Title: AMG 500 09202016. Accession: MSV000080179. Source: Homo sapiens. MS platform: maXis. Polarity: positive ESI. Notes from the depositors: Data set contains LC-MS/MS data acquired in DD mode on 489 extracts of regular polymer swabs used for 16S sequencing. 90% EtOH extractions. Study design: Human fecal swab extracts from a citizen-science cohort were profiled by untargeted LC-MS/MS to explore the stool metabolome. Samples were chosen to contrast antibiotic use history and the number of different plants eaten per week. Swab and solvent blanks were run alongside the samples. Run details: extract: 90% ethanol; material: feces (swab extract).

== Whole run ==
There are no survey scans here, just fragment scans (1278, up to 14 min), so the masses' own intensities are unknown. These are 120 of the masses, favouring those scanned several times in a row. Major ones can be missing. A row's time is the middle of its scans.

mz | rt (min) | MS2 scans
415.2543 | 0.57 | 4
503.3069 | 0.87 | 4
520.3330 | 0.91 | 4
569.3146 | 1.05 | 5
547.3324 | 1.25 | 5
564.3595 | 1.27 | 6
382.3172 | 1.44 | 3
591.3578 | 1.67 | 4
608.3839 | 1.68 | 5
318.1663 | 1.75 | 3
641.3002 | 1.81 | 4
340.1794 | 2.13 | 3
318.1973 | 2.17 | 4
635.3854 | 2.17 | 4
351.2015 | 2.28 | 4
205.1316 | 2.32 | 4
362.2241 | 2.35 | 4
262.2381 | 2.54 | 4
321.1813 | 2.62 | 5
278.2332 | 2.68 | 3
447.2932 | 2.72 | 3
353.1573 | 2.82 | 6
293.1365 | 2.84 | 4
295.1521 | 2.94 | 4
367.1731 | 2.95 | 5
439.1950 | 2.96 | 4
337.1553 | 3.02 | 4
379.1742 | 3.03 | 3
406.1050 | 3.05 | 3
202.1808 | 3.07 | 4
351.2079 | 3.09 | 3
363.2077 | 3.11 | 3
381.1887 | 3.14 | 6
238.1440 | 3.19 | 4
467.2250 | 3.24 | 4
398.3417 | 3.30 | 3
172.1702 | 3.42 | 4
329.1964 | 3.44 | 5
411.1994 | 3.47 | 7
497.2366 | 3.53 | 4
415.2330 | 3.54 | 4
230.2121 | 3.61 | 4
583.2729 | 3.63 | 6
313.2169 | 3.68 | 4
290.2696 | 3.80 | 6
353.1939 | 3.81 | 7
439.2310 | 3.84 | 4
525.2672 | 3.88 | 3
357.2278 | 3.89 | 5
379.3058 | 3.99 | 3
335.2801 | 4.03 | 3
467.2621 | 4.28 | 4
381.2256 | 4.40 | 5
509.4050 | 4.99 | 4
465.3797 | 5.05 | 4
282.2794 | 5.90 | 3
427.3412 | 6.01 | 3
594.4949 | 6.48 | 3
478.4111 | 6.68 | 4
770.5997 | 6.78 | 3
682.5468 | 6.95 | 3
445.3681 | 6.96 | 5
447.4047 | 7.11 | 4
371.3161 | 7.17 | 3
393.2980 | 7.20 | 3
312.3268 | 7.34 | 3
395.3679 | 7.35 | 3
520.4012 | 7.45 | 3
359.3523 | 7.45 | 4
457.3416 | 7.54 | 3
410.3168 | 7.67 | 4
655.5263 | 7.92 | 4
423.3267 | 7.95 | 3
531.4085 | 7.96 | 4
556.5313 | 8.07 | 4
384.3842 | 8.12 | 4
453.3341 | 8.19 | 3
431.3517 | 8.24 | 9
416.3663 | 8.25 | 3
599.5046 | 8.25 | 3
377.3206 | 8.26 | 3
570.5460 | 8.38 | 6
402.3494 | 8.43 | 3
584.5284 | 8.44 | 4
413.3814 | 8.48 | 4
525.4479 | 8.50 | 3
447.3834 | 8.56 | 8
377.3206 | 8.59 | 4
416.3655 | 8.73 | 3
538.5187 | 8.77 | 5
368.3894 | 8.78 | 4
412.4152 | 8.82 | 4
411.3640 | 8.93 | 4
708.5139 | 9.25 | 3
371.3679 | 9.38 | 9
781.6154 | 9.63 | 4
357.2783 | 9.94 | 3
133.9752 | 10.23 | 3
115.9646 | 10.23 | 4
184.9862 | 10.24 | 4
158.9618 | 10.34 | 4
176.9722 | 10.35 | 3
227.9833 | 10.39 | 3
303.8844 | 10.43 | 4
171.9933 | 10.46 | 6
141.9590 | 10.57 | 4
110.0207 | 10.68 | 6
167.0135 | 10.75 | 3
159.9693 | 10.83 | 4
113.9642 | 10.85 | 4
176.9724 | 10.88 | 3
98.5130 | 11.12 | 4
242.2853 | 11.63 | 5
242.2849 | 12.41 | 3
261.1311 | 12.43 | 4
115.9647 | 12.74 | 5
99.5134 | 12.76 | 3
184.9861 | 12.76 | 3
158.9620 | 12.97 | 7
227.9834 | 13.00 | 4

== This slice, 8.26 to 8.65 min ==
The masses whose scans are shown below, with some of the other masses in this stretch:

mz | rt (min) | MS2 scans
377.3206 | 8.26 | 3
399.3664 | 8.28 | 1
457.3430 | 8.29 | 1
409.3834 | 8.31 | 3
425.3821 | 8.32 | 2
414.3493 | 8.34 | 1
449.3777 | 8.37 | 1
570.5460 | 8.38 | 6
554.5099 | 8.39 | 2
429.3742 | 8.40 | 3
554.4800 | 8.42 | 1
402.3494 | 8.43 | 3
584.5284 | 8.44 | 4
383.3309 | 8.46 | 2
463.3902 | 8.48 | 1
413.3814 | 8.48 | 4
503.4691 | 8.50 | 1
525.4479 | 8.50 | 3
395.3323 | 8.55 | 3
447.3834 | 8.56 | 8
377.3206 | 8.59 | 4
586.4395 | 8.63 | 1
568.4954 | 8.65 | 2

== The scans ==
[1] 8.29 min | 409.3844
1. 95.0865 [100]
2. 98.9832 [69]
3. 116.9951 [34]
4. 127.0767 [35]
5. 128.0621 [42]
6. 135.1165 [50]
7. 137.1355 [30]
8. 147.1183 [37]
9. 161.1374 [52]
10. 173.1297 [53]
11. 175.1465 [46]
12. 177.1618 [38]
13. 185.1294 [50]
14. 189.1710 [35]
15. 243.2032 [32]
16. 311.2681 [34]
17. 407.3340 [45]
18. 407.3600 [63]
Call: Best ion formula, uncertain: C30H49+. This scan alone may not settle the call. Some main peaks are unassigned, so the spectrum may be mixed.

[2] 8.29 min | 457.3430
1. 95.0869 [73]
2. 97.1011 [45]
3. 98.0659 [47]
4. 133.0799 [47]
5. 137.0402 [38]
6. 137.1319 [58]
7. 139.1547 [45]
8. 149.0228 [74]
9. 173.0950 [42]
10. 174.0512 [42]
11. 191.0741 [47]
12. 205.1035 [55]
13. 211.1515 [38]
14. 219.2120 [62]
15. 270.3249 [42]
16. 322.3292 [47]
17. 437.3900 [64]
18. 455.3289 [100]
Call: Low-mass fragments fit 97.1011 C7H13+, 95.0869 C7H11+. No confident formula. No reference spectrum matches.

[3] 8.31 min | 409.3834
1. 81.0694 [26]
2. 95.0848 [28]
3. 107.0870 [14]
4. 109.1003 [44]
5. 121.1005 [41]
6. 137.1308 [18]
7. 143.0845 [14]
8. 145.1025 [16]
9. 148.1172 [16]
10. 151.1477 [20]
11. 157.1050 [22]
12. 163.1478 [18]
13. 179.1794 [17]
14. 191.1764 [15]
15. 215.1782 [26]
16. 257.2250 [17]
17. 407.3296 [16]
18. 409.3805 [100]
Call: Low-mass fragments fit 145.1025 C11H13+, 81.0694 C6H9+. No confident formula. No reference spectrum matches.

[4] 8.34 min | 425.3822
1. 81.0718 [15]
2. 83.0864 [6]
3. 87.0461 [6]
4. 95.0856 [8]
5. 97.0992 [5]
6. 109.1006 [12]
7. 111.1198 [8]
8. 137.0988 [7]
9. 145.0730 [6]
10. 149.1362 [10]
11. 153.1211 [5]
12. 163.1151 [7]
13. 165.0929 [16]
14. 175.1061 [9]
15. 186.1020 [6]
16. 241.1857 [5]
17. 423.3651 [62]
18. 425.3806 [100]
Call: Low-mass fragments fit 95.0856 C7H11+, 83.0864 C6H11+. No confident formula. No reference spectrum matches.

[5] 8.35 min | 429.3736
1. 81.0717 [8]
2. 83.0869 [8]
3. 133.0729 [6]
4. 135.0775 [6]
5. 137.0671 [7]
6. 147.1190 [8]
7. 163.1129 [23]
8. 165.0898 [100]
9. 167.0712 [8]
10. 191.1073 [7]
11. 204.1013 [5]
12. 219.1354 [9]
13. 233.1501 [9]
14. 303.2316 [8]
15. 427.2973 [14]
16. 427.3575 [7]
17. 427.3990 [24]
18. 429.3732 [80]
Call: Composition C29H49O2+; not identified further. This scan alone may not settle the call.

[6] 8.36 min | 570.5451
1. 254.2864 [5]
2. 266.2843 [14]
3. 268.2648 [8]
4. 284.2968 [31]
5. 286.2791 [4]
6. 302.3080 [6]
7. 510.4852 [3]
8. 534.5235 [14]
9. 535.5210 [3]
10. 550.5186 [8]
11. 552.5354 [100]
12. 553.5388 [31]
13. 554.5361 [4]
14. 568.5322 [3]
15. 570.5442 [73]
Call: Tentatively the lipid Cer 35:0;O3 (C35H71NO4, [M+H]+).
Assigned peaks:
- 570.5442: C35H72NO4+ precursor
- 552.5354: C35H70NO3+
- 534.5235: C35H68NO2+
- 302.3080: C18H40NO2+
- 284.2968: C18H38NO+
- 268.2648: C17H34NO+
- 266.2843: C18H36N+
- 254.2864: C17H36N+

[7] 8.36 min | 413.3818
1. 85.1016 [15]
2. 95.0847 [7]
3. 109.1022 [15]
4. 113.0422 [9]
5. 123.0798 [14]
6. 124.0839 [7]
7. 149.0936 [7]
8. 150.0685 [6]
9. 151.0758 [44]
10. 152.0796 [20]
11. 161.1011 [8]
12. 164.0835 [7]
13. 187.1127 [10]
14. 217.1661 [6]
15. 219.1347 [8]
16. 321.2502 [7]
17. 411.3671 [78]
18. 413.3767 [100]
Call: Low-mass fragments fit 109.1022 C8H13+, 85.1016 C6H13+. No confident formula. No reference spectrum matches.

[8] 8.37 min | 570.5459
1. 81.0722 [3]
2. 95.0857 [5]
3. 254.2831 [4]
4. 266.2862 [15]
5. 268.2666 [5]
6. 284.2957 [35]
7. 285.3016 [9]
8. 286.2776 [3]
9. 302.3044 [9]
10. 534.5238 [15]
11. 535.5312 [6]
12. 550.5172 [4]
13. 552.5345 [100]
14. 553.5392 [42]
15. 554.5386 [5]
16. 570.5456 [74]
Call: Tentatively the lipid Cer 35:0;O3 (C35H71NO4, [M+H]+).
Assigned peaks:
- 570.5456: C35H72NO4+ precursor
- 552.5345: C35H70NO3+
- 534.5238: C35H68NO2+
- 302.3044: C18H40NO2+
- 284.2957: C18H38NO+
- 266.2862: C18H36N+
- 95.0857: C7H11+

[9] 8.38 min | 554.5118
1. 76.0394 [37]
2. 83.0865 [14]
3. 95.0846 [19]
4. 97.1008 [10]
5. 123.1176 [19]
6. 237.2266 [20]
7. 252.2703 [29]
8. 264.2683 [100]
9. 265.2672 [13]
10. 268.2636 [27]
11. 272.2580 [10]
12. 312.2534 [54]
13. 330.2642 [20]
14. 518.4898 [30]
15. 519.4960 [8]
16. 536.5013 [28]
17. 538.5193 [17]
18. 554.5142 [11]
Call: Tentatively the lipid Cer 34:1;O3 (C34H67NO4, [M+H]+).
Assigned peaks:
- 554.5142: C34H68NO4+ precursor
- 330.2642: C18H36NO4+
- 312.2534: C18H34NO3+
- 272.2580: C16H34NO2+
- 268.2636: C17H34NO+
- 264.2683: C18H34N+
- 252.2703: C17H34N+
- 123.1176: C9H15+
- 97.1008: C7H13+
- 83.0865: C6H11+
- 76.0394: C2H6NO2+

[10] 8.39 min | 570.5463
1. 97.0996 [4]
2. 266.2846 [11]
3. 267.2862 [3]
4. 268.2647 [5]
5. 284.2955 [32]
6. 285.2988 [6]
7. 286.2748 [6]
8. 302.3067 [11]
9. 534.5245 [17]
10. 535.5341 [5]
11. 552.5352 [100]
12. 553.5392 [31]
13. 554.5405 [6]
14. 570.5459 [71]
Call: Tentatively the lipid Cer 35:0;O3 (C35H71NO4, [M+H]+).
Assigned peaks:
- 570.5459: C35H72NO4+ precursor
- 552.5352: C35H70NO3+
- 534.5245: C35H68NO2+
- 302.3067: C18H40NO2+
- 286.2748: C17H36NO2+
- 284.2955: C18H38NO+
- 268.2647: C17H34NO+
- 266.2846: C18H36N+

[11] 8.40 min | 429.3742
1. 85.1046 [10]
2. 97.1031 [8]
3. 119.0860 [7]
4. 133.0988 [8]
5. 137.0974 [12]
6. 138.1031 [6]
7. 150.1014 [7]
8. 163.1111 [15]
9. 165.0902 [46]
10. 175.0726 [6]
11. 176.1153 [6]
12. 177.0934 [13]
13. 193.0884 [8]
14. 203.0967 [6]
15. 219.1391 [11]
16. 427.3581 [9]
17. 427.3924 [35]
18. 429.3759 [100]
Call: Composition C29H49O2+; not identified further. This scan alone may not settle the call.

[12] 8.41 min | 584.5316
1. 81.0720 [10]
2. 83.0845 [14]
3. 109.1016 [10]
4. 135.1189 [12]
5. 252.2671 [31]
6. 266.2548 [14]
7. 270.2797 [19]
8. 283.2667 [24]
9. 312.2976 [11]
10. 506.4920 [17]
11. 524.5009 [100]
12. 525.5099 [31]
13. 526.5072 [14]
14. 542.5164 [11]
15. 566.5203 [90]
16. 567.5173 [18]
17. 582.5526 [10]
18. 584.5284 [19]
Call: Best ion formula, uncertain: C36H71O5+. What was isolated is the M+1 isotope of that ion.

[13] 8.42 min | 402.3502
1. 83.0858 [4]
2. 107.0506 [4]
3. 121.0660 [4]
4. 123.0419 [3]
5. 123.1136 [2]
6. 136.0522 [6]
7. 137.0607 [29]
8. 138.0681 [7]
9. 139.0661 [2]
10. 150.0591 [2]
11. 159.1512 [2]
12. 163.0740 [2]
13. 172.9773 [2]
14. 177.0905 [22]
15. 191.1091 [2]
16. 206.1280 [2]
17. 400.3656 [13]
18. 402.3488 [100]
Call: Low-mass fragments fit 121.0660 C8H9O+, 83.0858 C6H11+. No confident formula. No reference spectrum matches.

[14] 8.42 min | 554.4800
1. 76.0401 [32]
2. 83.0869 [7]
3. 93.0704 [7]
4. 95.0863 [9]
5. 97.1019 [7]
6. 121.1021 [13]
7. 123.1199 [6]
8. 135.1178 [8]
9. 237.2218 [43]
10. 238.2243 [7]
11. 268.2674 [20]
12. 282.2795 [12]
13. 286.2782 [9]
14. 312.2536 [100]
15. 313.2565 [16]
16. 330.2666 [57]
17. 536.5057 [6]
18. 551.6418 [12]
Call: Ion C33H64NO5+, likely [M+H]+ of C33H63NO5; structure open. Likely class: Carboxylic acids and derivatives.
Candidates for C33H63NO5 [M+H]+, with the chance of each:
- Topostin B-553, CCCCCCCCCCCCCC(CC(=O)NCC(=O)O)OC(=O)CCCCCCCCCCCC(C)C 0.17
- CC(C)CCCCCCCCCCCC(=O)OC(CCCCCCCCCCC(C)C)CC(=O)NCC(=O)O 0.14
- not listed 0.69
Assigned peaks:
- 330.2666: C18H36NO4+
- 312.2536: C18H34NO3+
- 282.2795: C18H36NO+
- 237.2218: C16H29O+
- 135.1178: C10H15+
- 121.1021: C9H13+
- 97.1019: C7H13+
- 95.0863: C7H11+
- 93.0704: C7H9+
- 76.0401: C2H6NO2+

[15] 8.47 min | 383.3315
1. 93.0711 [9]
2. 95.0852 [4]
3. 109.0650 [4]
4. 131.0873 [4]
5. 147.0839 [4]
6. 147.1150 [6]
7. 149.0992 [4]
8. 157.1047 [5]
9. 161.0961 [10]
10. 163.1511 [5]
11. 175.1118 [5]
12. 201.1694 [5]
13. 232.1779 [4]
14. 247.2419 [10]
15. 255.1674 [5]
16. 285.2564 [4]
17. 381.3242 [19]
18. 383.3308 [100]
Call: Best ion formula, uncertain: C27H43O+. This scan alone may not settle the call.

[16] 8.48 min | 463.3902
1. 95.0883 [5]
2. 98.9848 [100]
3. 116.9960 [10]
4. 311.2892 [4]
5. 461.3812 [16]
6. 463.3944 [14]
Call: Best ion formula, uncertain: C26H56O4P+. This scan alone may not settle the call.
Assigned peaks:
- 463.3944: C26H56O4P+ precursor
- 98.9848: H4O4P+

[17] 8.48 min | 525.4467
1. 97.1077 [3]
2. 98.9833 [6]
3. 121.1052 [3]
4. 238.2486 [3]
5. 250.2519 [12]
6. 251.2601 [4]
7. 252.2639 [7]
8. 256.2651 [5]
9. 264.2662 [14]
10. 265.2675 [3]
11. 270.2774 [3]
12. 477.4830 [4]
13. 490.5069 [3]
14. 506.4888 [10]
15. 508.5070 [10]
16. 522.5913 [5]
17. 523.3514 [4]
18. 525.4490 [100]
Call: No confident formula. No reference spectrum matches.

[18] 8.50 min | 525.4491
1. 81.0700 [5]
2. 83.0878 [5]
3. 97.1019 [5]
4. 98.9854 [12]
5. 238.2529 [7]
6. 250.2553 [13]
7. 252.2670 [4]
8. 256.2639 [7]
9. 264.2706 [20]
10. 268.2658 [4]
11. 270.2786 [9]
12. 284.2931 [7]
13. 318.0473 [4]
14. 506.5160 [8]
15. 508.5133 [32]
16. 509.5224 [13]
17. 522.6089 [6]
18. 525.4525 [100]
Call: Low-mass fragments fit 97.1019 C7H13+, 81.0700 C6H9+. No confident formula. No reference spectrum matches.

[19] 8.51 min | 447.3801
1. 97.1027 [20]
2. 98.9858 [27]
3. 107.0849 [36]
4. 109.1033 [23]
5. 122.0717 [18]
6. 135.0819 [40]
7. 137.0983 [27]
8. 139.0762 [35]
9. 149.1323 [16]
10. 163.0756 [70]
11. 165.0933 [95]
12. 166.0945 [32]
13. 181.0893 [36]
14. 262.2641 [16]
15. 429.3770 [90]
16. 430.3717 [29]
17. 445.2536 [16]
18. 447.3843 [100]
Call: Best ion formula, uncertain: C29H51O3+. This scan alone may not settle the call.

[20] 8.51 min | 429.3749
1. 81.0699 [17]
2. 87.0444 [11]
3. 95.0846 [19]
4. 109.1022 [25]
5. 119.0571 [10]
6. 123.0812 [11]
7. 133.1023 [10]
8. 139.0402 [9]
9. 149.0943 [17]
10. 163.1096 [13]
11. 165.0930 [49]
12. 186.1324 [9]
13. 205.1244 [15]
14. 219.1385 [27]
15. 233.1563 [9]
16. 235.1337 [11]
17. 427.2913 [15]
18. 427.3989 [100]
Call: Composition C29H49O2+; not identified further. This scan alone may not settle the call. Some main peaks are unassigned, so the spectrum may be mixed.

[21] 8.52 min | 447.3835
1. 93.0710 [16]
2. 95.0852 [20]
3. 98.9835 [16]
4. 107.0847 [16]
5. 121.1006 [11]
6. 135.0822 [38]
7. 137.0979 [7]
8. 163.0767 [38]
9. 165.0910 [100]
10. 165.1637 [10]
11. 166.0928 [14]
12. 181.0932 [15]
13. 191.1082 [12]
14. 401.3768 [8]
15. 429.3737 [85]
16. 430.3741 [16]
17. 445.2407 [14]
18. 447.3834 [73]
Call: Ion C29H51O3+, likely [M+H]+ of C29H50O3; structure open. Likely class: Prenol lipids.
Candidates for C29H50O3 [M+H]+, with the chance of each:
- Tocopherylquinone, CC1=C(C)C(=O)C(CCC(C)(O)CCCC(C)CCCC(C)CCCC(C)C)=C(C)C1=O 0.49
- CC1=C(C)C2(O)OC(C)(CCCC(C)CCCC(C)CCCC(C)C)CCC2=C(C)C1=O 0.08
- Cc1c(O)c(C)c2c(c1CO)OC(C)(CCCC(C)CCCC(C)CCCC(C)C)CC2 0.07
- CC1=C(C)C(=O)C2(CCC(C)CCCC(C)CCCC(C)CCCC(C)C)OC2(C)C1=O 0.04
- CC1=C(C)C2=C(CCC(C)(CCCC(C)CCCC(C)CCCC(C)C)O2)C(C)(O)C1=O 0.03
- not listed 0.29
Assigned peaks:
- 447.3834: C29H51O3+ precursor
- 429.3737: C29H49O2+
- 401.3768: C28H49O+
- 191.1082: C12H15O2+
- 165.1637: C12H21+
- 165.0910: C10H13O2+
- 163.0767: C10H11O2+
- 121.1006: C9H13+
- 95.0852: C7H11+
- 93.0710: C7H9+

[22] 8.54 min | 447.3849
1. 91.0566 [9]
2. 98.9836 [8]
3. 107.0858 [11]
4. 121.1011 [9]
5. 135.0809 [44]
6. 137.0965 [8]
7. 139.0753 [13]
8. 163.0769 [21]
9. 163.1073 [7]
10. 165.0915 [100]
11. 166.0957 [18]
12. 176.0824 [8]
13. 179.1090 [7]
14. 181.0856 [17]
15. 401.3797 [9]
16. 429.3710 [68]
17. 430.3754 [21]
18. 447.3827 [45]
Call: Ion C29H51O3+, likely [M+H]+ of C29H50O3; structure open. Likely class: Prenol lipids.
Candidates for C29H50O3 [M+H]+, with the chance of each:
- Tocopherylquinone, CC1=C(C)C(=O)C(CCC(C)(O)CCCC(C)CCCC(C)CCCC(C)C)=C(C)C1=O 0.50
- CC1=C(C)C(=O)C2(CCC(C)CCCC(C)CCCC(C)CCCC(C)C)OC2(C)C1=O 0.06
- CC1=C(C)C2=C(CCC(C)(CCCC(C)CCCC(C)CCCC(C)C)O2)C(C)(O)C1=O 0.06
- Cc1c(O)c(C)c2c(c1CO)OC(C)(CCCC(C)CCCC(C)CCCC(C)C)CC2 0.05
- CC1=C(C)C(C)(O)C(=O)C2=C1OC(C)(CCCC(C)CCCC(C)CCCC(C)C)CC2 0.04
- not listed 0.29
Assigned peaks:
- 447.3827: C29H51O3+ precursor
- 401.3797: C28H49O+
- 181.0856: C10H13O3+
- 165.0915: C10H13O2+
- 163.0769: C10H11O2+
- 139.0753: C8H11O2+
- 137.0965: C9H13O+
- 135.0809: C9H11O+
- 121.1011: C9H13+
- 107.0858: C8H11+

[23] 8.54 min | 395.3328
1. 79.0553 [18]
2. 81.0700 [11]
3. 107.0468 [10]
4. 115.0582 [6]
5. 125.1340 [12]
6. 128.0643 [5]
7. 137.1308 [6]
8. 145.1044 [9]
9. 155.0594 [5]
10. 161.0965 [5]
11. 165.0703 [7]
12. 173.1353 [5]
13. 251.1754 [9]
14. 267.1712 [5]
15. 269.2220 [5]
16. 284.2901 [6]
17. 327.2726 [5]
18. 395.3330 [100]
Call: Best ion formula, uncertain: C28H43O+. This scan alone may not settle the call.

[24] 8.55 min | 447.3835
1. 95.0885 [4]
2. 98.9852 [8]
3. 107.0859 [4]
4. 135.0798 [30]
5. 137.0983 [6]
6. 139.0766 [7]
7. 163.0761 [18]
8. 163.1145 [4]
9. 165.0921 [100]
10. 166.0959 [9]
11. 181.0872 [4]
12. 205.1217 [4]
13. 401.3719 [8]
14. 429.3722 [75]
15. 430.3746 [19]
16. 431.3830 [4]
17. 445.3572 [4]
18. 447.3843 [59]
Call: Ion C29H51O3+, likely [M+H]+ of C29H50O3; structure open. Likely class: Prenol lipids.
Candidates for C29H50O3 [M+H]+, with the chance of each:
- Tocopherylquinone, CC1=C(C)C(=O)C(CCC(C)(O)CCCC(C)CCCC(C)CCCC(C)C)=C(C)C1=O 0.50
- CC1=C(C)C(=O)C2(CCC(C)CCCC(C)CCCC(C)CCCC(C)C)OC2(C)C1=O 0.06
- CC1=C(C)C2=C(CCC(C)(CCCC(C)CCCC(C)CCCC(C)C)O2)C(C)(O)C1=O 0.06
- Cc1c(O)c(C)c2c(c1CO)OC(C)(CCCC(C)CCCC(C)CCCC(C)C)CC2 0.05
- CC1=C(C)C(C)(O)C(=O)C2=C1OC(C)(CCCC(C)CCCC(C)CCCC(C)C)CC2 0.04
- not listed 0.29
Assigned peaks:
- 447.3843: C29H51O3+ precursor
- 429.3722: C29H49O2+
- 181.0872: C10H13O3+
- 165.0921: C10H13O2+
- 163.0761: C10H11O2+
- 139.0766: C8H11O2+
- 135.0798: C9H11O+
- 107.0859: C8H11+

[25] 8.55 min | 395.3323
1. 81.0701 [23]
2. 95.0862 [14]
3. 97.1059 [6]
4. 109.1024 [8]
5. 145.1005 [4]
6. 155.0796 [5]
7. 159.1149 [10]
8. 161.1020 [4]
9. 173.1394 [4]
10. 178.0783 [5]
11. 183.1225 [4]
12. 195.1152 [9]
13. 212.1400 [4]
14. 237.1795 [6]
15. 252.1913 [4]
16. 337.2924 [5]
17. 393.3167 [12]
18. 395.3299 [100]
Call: Best ion formula, uncertain: C28H43O+. This scan alone may not settle the call.

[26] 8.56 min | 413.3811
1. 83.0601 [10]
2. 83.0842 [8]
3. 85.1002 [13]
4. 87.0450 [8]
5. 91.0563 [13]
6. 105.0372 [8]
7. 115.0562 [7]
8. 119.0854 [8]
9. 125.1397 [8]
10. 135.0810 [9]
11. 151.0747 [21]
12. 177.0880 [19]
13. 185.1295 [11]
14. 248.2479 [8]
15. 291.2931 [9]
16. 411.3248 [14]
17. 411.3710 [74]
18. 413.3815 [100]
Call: Low-mass fragments fit 119.0854 C9H11+, 87.0450 C4H7O2+, 83.0601 C4H7N2+. No confident formula. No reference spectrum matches.

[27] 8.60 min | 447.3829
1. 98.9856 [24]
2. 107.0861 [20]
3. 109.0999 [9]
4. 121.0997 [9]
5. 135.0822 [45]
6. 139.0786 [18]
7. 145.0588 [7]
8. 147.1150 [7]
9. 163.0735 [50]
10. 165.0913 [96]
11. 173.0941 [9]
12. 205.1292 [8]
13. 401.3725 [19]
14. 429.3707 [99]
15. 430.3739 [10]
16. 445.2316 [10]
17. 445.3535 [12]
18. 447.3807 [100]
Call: Low-mass fragments fit 107.0861 C8H11+. No confident formula. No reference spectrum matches.

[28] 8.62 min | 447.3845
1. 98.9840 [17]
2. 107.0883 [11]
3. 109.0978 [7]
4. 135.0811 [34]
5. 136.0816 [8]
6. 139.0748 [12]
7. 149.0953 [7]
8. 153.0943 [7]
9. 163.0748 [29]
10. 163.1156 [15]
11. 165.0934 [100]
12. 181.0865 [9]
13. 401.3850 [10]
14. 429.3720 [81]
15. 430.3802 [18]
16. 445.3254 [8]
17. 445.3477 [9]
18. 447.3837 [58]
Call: Composition C29H51O3+; not identified further. This scan alone may not settle the call.
Candidates for C29H50O3 [M+H]+, with the chance of each:
- Tocopherylquinone, CC1=C(C)C(=O)C(CCC(C)(O)CCCC(C)CCCC(C)CCCC(C)C)=C(C)C1=O 0.31
- Cc1c(O)c(C)c2c(c1CO)OC(C)(CCCC(C)CCCC(C)CCCC(C)C)CC2 0.09
- 13-hydroxy-alpha-tocopherol, Cc1c(C)c2c(c(C)c1O)CCC(C)(CCCC(C)CCCC(C)CCCC(C)CO)O2 0.05
- CCCCCCCCCCCCCCCCC(C)(O)CCC1=C(C)C(=O)C(C)=C(C)C1=O 0.05
- not listed 0.50
Assigned peaks:
- 447.3837: C29H51O3+ precursor
- 430.3802: C29H50O2+•
- 429.3720: C29H49O2+
- 181.0865: C10H13O3+
- 163.0748: C10H11O2+
- 139.0748: C8H11O2+
- 135.0811: C9H11O+

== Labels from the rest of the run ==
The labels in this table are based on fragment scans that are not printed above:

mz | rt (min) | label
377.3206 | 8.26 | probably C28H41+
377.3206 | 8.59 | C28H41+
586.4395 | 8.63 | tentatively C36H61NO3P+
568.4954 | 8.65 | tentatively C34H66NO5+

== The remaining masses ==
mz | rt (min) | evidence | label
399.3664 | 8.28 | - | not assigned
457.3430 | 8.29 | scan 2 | not assigned
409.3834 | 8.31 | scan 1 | tentatively C30H49+ (the spectrum may be mixed)
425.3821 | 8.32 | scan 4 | not assigned
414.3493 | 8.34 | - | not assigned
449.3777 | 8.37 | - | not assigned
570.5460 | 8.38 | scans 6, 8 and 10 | tentatively Cer 35:0;O3, C35H71NO4 [M+H]+
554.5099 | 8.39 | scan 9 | tentatively Cer 34:1;O3, C34H67NO4 [M+H]+
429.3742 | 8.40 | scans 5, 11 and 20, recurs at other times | probably C29H49O2+ (perhaps background, or a peak's tail)
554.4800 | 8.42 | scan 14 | probably C33H63NO5 [M+H]+
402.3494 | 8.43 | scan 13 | not assigned
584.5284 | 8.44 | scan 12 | perhaps an isotope peak of C36H71O5+
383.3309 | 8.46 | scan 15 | tentatively C27H43O+
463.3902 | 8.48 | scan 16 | tentatively C26H56O4P+
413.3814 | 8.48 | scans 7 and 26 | not assigned
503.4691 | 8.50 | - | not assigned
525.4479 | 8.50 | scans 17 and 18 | not assigned
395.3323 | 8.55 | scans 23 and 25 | tentatively C28H43O+
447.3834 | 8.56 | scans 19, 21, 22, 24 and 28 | probably C29H50O3 [M+H]+